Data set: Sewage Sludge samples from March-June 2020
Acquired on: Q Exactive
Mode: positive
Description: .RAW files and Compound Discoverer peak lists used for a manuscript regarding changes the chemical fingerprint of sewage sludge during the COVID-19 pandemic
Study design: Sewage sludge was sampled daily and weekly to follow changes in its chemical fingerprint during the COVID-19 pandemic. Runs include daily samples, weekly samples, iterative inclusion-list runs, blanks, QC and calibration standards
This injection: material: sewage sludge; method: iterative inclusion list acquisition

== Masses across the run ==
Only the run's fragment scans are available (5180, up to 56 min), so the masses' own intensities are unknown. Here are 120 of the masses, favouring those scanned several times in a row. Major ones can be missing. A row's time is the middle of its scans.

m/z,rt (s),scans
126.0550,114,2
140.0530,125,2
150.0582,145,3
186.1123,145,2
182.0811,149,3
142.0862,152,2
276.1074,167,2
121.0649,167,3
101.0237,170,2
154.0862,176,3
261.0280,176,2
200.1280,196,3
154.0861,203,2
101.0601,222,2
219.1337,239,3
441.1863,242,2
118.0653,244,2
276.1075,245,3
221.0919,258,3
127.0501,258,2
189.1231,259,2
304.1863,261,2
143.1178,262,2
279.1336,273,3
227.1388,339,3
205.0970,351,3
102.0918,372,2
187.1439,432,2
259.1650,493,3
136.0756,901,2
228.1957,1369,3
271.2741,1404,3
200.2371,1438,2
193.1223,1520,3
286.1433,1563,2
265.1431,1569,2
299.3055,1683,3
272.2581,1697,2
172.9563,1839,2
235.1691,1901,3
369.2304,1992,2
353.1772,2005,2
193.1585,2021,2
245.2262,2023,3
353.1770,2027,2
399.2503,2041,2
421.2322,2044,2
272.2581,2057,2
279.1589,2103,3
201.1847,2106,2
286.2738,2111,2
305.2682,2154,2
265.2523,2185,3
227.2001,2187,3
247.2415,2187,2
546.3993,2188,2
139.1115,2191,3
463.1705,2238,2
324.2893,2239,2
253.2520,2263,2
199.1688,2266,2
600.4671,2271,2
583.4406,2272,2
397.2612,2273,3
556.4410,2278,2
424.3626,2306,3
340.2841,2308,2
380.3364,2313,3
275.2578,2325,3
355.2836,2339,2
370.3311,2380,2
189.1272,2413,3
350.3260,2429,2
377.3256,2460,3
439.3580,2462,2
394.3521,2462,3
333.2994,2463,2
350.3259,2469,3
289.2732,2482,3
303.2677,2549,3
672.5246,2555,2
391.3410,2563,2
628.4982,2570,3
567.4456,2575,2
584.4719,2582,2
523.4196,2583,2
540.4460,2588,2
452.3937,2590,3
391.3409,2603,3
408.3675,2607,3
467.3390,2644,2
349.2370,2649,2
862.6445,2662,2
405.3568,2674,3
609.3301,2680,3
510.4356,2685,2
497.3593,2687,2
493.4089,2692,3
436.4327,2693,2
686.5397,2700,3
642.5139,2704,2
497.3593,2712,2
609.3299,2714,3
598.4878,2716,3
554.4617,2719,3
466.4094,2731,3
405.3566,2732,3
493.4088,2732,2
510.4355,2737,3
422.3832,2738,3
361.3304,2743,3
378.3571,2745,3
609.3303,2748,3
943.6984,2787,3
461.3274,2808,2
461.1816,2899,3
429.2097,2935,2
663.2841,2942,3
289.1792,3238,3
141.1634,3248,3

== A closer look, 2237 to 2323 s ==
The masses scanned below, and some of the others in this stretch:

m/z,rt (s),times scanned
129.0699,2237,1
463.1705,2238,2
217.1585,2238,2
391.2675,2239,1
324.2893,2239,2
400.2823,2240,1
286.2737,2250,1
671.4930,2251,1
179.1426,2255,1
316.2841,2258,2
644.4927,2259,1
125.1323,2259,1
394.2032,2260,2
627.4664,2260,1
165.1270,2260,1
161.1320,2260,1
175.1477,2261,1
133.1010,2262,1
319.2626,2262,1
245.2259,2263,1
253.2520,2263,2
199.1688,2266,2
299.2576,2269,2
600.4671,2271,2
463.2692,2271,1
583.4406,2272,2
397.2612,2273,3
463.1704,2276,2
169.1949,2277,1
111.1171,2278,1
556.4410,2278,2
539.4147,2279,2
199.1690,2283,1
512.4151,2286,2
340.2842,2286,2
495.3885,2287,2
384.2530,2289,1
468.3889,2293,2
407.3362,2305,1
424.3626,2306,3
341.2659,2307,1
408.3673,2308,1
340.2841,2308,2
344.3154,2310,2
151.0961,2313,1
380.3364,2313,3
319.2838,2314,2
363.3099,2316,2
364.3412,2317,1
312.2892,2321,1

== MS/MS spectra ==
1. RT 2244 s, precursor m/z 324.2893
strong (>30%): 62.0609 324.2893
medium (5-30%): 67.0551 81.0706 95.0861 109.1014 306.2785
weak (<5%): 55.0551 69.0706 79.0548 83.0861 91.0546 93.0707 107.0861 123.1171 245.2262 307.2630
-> Lipid NAE 18:2 (C20H37NO2, [M+H]+); chains and positions are not fixed.
Peak assignments:
  62.0609 C2H8NO+
  67.0551 C5H7+
  69.0706 C5H9+
  79.0548 C6H7+
  81.0706 C6H9+
  83.0861 C6H11+
  95.0861 C7H11+
  109.1014 C8H13+
  324.2893 precursor

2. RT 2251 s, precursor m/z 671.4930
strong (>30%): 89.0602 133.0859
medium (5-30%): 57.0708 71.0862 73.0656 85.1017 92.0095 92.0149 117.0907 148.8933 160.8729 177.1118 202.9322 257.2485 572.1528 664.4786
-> Tentatively CCCCCCCCCCCCOCCOCCOCCOCCOCCOCCOCCOCCOCCOCCOCCO or a related isomer (C34H70O12, [M+H]+).
Peak assignments:
  57.0708 C4H9+
  71.0862 C5H11+
  73.0656 C4H9O+
  85.1017 C6H13+
  89.0602 C4H9O2+
  117.0907 C6H13O2+
  133.0859 C6H13O3+
  177.1118 C8H17O4+
  257.2485 C16H33O2+

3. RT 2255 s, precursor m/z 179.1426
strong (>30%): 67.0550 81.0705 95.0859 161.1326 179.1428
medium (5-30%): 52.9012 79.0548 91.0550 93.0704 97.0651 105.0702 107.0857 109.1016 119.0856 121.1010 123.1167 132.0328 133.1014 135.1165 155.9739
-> The ion is C12H19O+.
Peak assignments:
  67.0550 C5H7+
  79.0548 C6H7+
  81.0705 C6H9+ loss of C6H10O
  91.0550 C7H7+ loss of C5H12O
  93.0704 C7H9+ loss of C5H10O
  95.0859 C7H11+ loss of C5H8O
  97.0651 C6H9O+ loss of C6H10
  105.0702 C8H9+ loss of C4H10O
  107.0857 C8H11+ loss of C4H8O
  109.1016 C8H13+ loss of C4H6O
  119.0856 C9H11+ loss of C3H8O
  121.1010 C9H13+ loss of C3H6O
  123.1167 C9H15+ loss of C3H4O
  133.1014 C10H13+ loss of C2H6O
  135.1165 C10H15+ loss of C2H4O
  161.1326 C12H17+ loss of H2O
  179.1428 precursor

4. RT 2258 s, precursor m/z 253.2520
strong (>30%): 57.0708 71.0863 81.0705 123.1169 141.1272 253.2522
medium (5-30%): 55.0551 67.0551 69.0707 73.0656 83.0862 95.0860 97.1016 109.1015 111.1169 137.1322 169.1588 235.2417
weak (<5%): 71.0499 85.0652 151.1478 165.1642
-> The ion is C17H33O+.
Peak assignments:
  55.0551 C4H7+
  57.0708 C4H9+
  67.0551 C5H7+
  69.0707 C5H9+
  71.0863 C5H11+
  73.0656 C4H9O+
  81.0705 C6H9+
  83.0862 C6H11+
  95.0860 C7H11+
  97.1016 C7H13+
  109.1015 C8H13+
  111.1169 C8H15+
  123.1169 C9H15+
  137.1322 C10H17+
  141.1272 C9H17O+
  169.1588 C11H21O+ loss of C6H12
  253.2522 precursor

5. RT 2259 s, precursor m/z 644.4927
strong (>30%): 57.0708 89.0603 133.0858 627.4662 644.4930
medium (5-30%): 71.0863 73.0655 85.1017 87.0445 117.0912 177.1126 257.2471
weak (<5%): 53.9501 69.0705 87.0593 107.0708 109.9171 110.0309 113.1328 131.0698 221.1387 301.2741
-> Tentatively CCCCCCCCCCCCOCCOCCOCCOCCOCCOCCOCCOCCOCCOCCO or a related isomer (C32H66O11, [M+NH4]+). Likely class: Organooxygen compounds.
Peak assignments:
  57.0708 C4H9+
  71.0863 C5H11+
  73.0655 C4H9O+
  85.1017 C6H13+
  87.0445 C4H7O2+
  89.0603 C4H9O2+
  107.0708 C4H11O3+
  117.0912 C6H13O2+
  133.0858 C6H13O3+
  177.1126 C8H17O4+
  301.2741 C18H37O3+
  644.4930 precursor

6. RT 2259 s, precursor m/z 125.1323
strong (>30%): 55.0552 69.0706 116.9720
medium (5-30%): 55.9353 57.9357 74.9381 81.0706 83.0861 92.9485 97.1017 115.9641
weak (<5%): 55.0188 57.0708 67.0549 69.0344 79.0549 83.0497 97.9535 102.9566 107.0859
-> The ion is C9H17+.
Peak assignments:
  55.0552 C4H7+ loss of C5H10
  57.0708 C4H9+ loss of C5H8
  67.0549 C5H7+ loss of C4H10
  69.0706 C5H9+ loss of C4H8
  81.0706 C6H9+ loss of C3H8
  83.0861 C6H11+ loss of C3H6
  97.1017 C7H13+ loss of C2H4

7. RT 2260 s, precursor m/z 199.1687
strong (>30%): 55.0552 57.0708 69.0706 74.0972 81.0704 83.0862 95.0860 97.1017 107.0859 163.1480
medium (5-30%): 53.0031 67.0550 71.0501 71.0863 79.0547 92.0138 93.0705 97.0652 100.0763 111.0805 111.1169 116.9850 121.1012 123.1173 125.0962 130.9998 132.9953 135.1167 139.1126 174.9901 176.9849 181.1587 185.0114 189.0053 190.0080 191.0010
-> The ion is C12H23O2+.
Peak assignments:
  53.0031 C3HO+
  55.0552 C4H7+
  57.0708 C4H9+
  67.0550 C5H7+
  69.0706 C5H9+
  71.0501 C4H7O+
  71.0863 C5H11+
  79.0547 C6H7+
  81.0704 C6H9+
  83.0862 C6H11+
  93.0705 C7H9+
  95.0860 C7H11+
  97.0652 C6H9O+
  97.1017 C7H13+
  107.0859 C8H11+
  111.0805 C7H11O+ loss of C5H12O
  111.1169 C8H15+ loss of C4H8O2
  121.1012 C9H13+
  123.1173 C9H15+ loss of C3H8O2
  125.0962 C8H13O+ loss of C4H10O
  135.1167 C10H15+
  139.1126 C9H15O+ loss of C3H8O
  163.1480 C12H19+ loss of 2 H2O
  181.1587 C12H21O+ loss of H2O

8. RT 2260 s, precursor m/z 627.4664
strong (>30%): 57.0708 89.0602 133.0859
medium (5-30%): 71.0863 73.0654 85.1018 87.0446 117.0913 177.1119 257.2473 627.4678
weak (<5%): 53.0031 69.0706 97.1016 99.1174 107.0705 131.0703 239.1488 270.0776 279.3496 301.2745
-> Appears at about the same time as scan 5, and together they fit one molecule, C32H66O11, as [M+NH4]+ there and [M+H]+ here. The ion is then C32H67O11+.
Peak assignments:
  57.0708 C4H9+
  71.0863 C5H11+
  73.0654 C4H9O+
  85.1018 C6H13+
  87.0446 C4H7O2+
  89.0602 C4H9O2+
  107.0705 C4H11O3+
  117.0913 C6H13O2+
  133.0859 C6H13O3+
  177.1119 C8H17O4+
  257.2473 C16H33O2+
  627.4678 precursor

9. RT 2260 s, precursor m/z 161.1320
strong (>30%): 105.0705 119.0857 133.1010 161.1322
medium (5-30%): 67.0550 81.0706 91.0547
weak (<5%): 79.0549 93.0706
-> The ion is C12H17+.
Peak assignments:
  67.0550 C5H7+ loss of C7H10
  79.0549 C6H7+ loss of C6H10
  81.0706 C6H9+ loss of C6H8
  91.0547 C7H7+ loss of C5H10
  93.0706 C7H9+ loss of C5H8
  105.0705 C8H9+ loss of C4H8
  119.0857 C9H11+ loss of C3H6
  133.1010 C10H13+ loss of C2H4
  161.1322 precursor

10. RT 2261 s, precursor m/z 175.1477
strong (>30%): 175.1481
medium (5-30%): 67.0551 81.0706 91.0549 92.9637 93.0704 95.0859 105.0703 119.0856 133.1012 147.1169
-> The ion is C13H19+.
Peak assignments:
  67.0551 C5H7+
  81.0706 C6H9+ loss of C7H10
  91.0549 C7H7+ loss of C6H12
  93.0704 C7H9+ loss of C6H10
  95.0859 C7H11+ loss of C6H8
  105.0703 C8H9+ loss of C5H10
  119.0856 C9H11+ loss of C4H8
  133.1012 C10H13+ loss of C3H6
  147.1169 C11H15+ loss of C2H4
  175.1481 precursor

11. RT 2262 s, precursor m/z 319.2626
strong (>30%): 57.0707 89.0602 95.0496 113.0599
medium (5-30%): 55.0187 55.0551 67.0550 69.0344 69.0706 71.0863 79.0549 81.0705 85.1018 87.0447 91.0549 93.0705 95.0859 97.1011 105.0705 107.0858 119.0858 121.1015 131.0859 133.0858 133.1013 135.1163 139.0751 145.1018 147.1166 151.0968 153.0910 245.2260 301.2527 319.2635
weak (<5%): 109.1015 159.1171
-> The ion is C21H35O2+.
Peak assignments:
  55.0187 C3H3O+
  55.0551 C4H7+
  57.0707 C4H9+
  67.0550 C5H7+
  69.0344 C4H5O+
  69.0706 C5H9+
  71.0863 C5H11+
  79.0549 C6H7+
  81.0705 C6H9+
  85.1018 C6H13+
  87.0447 C4H7O2+
  91.0549 C7H7+
  93.0705 C7H9+
  95.0496 C6H7O+
  95.0859 C7H11+
  97.1011 C7H13+
  105.0705 C8H9+
  107.0858 C8H11+
  109.1015 C8H13+
  113.0599 C6H9O2+
  119.0858 C9H11+
  121.1015 C9H13+
  131.0859 C10H11+
  133.1013 C10H13+
  135.1163 C10H15+
  139.0751 C8H11O2+
  145.1018 C11H13+
  147.1166 C11H15+
  153.0910 C9H13O2+
  159.1171 C12H15+
  301.2527 C21H33O+ loss of H2O
  319.2635 precursor

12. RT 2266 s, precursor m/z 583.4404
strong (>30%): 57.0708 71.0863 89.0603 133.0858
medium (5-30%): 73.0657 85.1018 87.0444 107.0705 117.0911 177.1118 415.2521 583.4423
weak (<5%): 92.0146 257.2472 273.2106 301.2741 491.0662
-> Likely Polidocanol, CCCCCCCCCCCCOCCOCCOCCOCCOCCOCCOCCOCCOCCO or a close isomer (C30H62O10, [M+H]+).
Peak assignments:
  57.0708 C4H9+
  71.0863 C5H11+
  73.0657 C4H9O+
  85.1018 C6H13+
  87.0444 C4H7O2+
  89.0603 C4H9O2+
  107.0705 C4H11O3+
  117.0911 C6H13O2+
  133.0858 C6H13O3+
  177.1118 C8H17O4+
  301.2741 C18H37O3+
  583.4423 precursor

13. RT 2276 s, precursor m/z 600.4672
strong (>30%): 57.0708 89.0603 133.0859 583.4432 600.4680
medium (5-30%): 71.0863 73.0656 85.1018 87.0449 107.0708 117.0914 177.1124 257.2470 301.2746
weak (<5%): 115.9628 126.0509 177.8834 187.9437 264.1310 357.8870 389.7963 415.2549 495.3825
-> Elutes with scan 12, and the two masses fit one molecule, C30H62O10, as [M+H]+ there and [M+NH4]+ here. [M+NH4]+ of Polidocanol (C30H62O10); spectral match. CCCCCCCCCCCCOCCOCCOCCOCCOCCOCCOCCOCCOCCO Chain, branch and double-bond positions are not determined.
Peak assignments:
  57.0708 C4H9+
  71.0863 C5H11+
  73.0656 C4H9O+
  85.1018 C6H13+
  89.0603 C4H9O2+
  117.0914 C6H13O2+
  133.0859 C6H13O3+
  177.1124 C8H17O4+
  301.2746 C18H37O3+
  600.4680 precursor

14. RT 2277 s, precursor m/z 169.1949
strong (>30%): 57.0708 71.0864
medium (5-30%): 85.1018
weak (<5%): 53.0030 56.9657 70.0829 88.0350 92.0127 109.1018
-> The ion is C12H25+.
Peak assignments:
  57.0708 C4H9+
  71.0864 C5H11+ loss of C7H14
  85.1018 C6H13+ loss of C6H12

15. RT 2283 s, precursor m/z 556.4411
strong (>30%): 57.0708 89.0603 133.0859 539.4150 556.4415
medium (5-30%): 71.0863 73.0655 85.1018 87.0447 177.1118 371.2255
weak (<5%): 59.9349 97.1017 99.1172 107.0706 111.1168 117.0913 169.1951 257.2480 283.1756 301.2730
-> Ion C28H62NO9+, likely [M+NH4]+ of C28H58O9; structure open.
Peak assignments:
  57.0708 C4H9+
  71.0863 C5H11+
  73.0655 C4H9O+
  85.1018 C6H13+
  87.0447 C4H7O2+
  89.0603 C4H9O2+
  117.0913 C6H13O2+
  133.0859 C6H13O3+
  177.1118 C8H17O4+
  257.2480 C16H33O2+
  556.4415 precursor
Ranked candidates for C28H58O9 [M+NH4]+:
  0.53 Octaethylene glycol monododecyl ether, CCCCCCCCCCCCOCCOCCOCCOCCOCCOCCOCCOCCO
  0.47 none of these

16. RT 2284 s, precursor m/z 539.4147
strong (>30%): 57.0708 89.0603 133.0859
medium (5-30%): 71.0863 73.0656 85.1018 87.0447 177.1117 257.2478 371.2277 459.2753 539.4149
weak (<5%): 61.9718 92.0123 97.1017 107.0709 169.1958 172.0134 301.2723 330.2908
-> Comes out with scan 15, and the two masses fit one molecule, C28H58O9, as [M+NH4]+ there and [M+H]+ here. Likely Octaethylene glycol monododecyl ether, CCCCCCCCCCCCOCCOCCOCCOCCOCCOCCOCCOCCO or a close isomer (C28H58O9, [M+H]+).
Peak assignments:
  57.0708 C4H9+
  71.0863 C5H11+
  73.0656 C4H9O+
  85.1018 C6H13+
  87.0447 C4H7O2+
  89.0603 C4H9O2+
  133.0859 C6H13O3+
  257.2478 C16H33O2+
  371.2277 C16H35O9+
  539.4149 precursor

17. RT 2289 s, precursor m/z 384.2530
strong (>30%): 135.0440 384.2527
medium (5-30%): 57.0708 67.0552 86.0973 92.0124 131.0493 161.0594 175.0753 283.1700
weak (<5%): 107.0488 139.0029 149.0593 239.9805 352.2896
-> C24H33NO3, seen as [M+H]+. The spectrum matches guineensine, CC(C)CNC(=O)C=CC=CCCCCCCC=Cc1ccc2c(c1)OCO2 (MSI level 2). The spectrum does not place double bonds or branches.
Peak assignments:
  57.0708 C4H9+
  67.0552 C5H7+
  86.0973 C5H12N+
  131.0493 C9H7O+
  135.0440 C8H7O2+
  149.0593 C9H9O2+
  161.0594 C10H9O2+
  175.0753 C11H11O2+
  283.1700 C19H23O2+
  384.2527 precursor

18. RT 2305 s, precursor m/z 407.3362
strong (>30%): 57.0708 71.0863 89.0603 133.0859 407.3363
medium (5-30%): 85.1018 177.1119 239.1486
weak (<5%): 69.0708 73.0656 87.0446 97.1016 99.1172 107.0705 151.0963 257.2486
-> Neutral formula C22H46O6 ([M+H]+); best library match Laureth-5, SMILES CCCCCCCCCCCCOCCOCCOCCOCCOCCO. Chain, branch and double-bond positions are not determined.
Peak assignments:
  57.0708 C4H9+
  69.0708 C5H9+
  71.0863 C5H11+
  73.0656 C4H9O+
  85.1018 C6H13+
  87.0446 C4H7O2+
  97.1016 C7H13+
  99.1172 C7H15+
  151.0963 C6H15O4+
  407.3363 precursor

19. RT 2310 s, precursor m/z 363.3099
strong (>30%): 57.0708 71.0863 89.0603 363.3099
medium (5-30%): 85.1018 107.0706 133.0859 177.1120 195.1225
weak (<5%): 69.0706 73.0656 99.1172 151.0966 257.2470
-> 3,6,9,12-Tetraoxatetracosan-1-ol, C20H42O5, [M+H]+, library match (level 2). SMILES CCCCCCCCCCCCOCCOCCOCCOCCO Chain isomers are possible.
Peak assignments:
  57.0708 C4H9+
  69.0706 C5H9+
  71.0863 C5H11+
  73.0656 C4H9O+
  85.1018 C6H13+
  99.1172 C7H15+
  107.0706 C4H11O3+
  151.0966 C6H15O4+
  195.1225 C8H19O5+
  363.3099 precursor

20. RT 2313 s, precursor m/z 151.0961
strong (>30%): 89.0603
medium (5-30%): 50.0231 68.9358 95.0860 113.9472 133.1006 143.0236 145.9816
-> Ion C6H15O4+, likely [M+H]+ of C6H14O4; structure open.
Peak assignments:
  89.0603 C4H9O2+ loss of C2H6O2
Ranked candidates for C6H14O4 [M+H]+:
  0.46 Triethylene glycol, OCCOCCOCCO
  0.54 none of these

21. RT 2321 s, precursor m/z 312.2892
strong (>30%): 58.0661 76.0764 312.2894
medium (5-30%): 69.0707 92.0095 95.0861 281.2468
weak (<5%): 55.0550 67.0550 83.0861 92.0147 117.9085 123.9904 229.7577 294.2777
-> Ion C19H38NO2+, likely [M+H]+ of C19H37NO2; structure open. Likely class: Fatty Acyls.
Peak assignments:
  58.0661 C3H8N+
  69.0707 C5H9+
  76.0764 C3H10NO+
  83.0861 C6H11+
  95.0861 C7H11+
  312.2894 precursor

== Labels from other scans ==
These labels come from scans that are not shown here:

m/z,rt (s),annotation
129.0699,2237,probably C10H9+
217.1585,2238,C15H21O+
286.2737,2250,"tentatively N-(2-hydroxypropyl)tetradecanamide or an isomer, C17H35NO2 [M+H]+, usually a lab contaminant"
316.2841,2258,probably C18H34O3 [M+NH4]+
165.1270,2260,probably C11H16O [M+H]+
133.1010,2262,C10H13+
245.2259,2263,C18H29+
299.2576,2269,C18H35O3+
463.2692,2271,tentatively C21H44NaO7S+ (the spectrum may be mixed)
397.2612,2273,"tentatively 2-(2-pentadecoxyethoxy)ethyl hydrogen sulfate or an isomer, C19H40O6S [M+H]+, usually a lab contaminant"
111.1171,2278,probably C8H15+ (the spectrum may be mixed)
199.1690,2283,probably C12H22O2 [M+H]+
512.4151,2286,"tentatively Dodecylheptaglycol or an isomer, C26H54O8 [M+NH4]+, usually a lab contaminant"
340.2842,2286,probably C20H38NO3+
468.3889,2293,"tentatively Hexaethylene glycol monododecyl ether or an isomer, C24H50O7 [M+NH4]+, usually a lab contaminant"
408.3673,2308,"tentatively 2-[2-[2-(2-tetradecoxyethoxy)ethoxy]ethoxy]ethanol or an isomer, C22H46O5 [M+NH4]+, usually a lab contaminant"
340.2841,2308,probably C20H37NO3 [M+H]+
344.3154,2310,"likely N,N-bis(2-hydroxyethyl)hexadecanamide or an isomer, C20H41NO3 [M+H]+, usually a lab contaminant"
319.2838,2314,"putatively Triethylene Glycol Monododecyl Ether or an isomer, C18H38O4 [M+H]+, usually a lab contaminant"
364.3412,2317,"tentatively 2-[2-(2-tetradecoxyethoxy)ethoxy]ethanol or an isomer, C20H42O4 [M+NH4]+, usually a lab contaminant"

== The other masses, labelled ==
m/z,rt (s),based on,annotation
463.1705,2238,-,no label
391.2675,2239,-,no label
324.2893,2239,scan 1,"NAE 18:2, C20H37NO2 [M+H]+"
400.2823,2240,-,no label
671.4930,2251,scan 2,"tentatively CCCCCCCCCCCCOCCOCCOCCOCCOCCOCCOCCOCCOCCOCCOCCO or an isomer, C34H70O12 [M+H]+, usually a lab contaminant"
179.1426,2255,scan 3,C12H19O+
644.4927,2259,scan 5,"tentatively CCCCCCCCCCCCOCCOCCOCCOCCOCCOCCOCCOCCOCCOCCO or an isomer, C32H66O11 [M+NH4]+, usually a lab contaminant"
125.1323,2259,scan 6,C9H17+
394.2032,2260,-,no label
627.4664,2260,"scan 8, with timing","probably [M+H]+ of the molecule that gives 644.4927 (tentatively CCCCCCCCCCCCOCCOCCOCCOCCOCCOCCOCCOCCOCCOCCO or an isomer), usually a lab contaminant"
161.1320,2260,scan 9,C12H17+
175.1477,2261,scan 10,C13H19+
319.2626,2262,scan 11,C21H35O2+
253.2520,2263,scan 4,C17H33O+
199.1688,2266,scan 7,C12H23O2+
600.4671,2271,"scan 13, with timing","probably [M+NH4]+ of the molecule that gives 583.4406 (likely Polidocanol or an isomer), usually a lab contaminant"
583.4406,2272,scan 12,"likely Polidocanol or an isomer, C30H62O10 [M+H]+, usually a lab contaminant"
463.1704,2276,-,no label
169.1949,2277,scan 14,C12H25+
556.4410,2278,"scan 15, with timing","probably [M+NH4]+ of the molecule that gives 539.4147 (likely Octaethylene glycol monododecyl ether or an isomer), usually a lab contaminant"
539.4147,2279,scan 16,"likely Octaethylene glycol monododecyl ether or an isomer, C28H58O9 [M+H]+, usually a lab contaminant"
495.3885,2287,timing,"probably [M+H]+ of the molecule that gives 512.4151 (tentatively Dodecylheptaglycol or an isomer), usually a lab contaminant"
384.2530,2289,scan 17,"putatively guineensine or an isomer, C24H33NO3 [M+H]+"
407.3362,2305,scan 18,"putatively Laureth-5 or an isomer, C22H46O6 [M+H]+, usually a lab contaminant"
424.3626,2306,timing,"probably [M+NH4]+ of the molecule that gives 407.3362 (putatively Laureth-5 or an isomer), usually a lab contaminant"
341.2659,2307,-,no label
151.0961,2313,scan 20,probably C6H14O4 [M+H]+
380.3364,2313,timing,"probably [M+NH4]+ of the molecule that gives 363.3099 (putatively 3,6,9,12-Tetraoxatetracosan-1-ol or an isomer), usually a lab contaminant"
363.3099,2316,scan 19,"putatively 3,6,9,12-Tetraoxatetracosan-1-ol or an isomer, C20H42O5 [M+H]+, usually a lab contaminant"
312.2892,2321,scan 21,probably C19H37NO2 [M+H]+

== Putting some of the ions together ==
- At 2259 s, 2 masses probably come from one molecule, tentatively CCCCCCCCCCCCOCCOCCOCCOCCOCCOCCOCCOCCOCCOCCO or an isomer (C32H66O11), usually a lab contaminant: 644.4927 [M+NH4]+ and 627.4664 [M+H]+.
- At 2272 s, 2 masses probably come from one molecule, likely Polidocanol or an isomer (C30H62O10), usually a lab contaminant: 583.4406 [M+H]+ and 600.4671 [M+NH4]+.
- At 2279 s, 2 masses probably come from one molecule, likely Octaethylene glycol monododecyl ether or an isomer (C28H58O9), usually a lab contaminant: 539.4147 [M+H]+ and 556.4410 [M+NH4]+.
- At 2286 s, 2 masses probably come from one molecule, tentatively Dodecylheptaglycol or an isomer (C26H54O8), usually a lab contaminant: 512.4151 [M+NH4]+ and 495.3885 [M+H]+.
- At 2305 s, 2 masses probably come from one molecule, putatively Laureth-5 or an isomer (C22H46O6), usually a lab contaminant: 407.3362 [M+H]+ and 424.3626 [M+NH4]+.
- At 2316 s, 2 masses probably come from one molecule, putatively 3,6,9,12-Tetraoxatetracosan-1-ol or an isomer (C20H42O5), usually a lab contaminant: 363.3099 [M+H]+ and 380.3364 [M+NH4]+.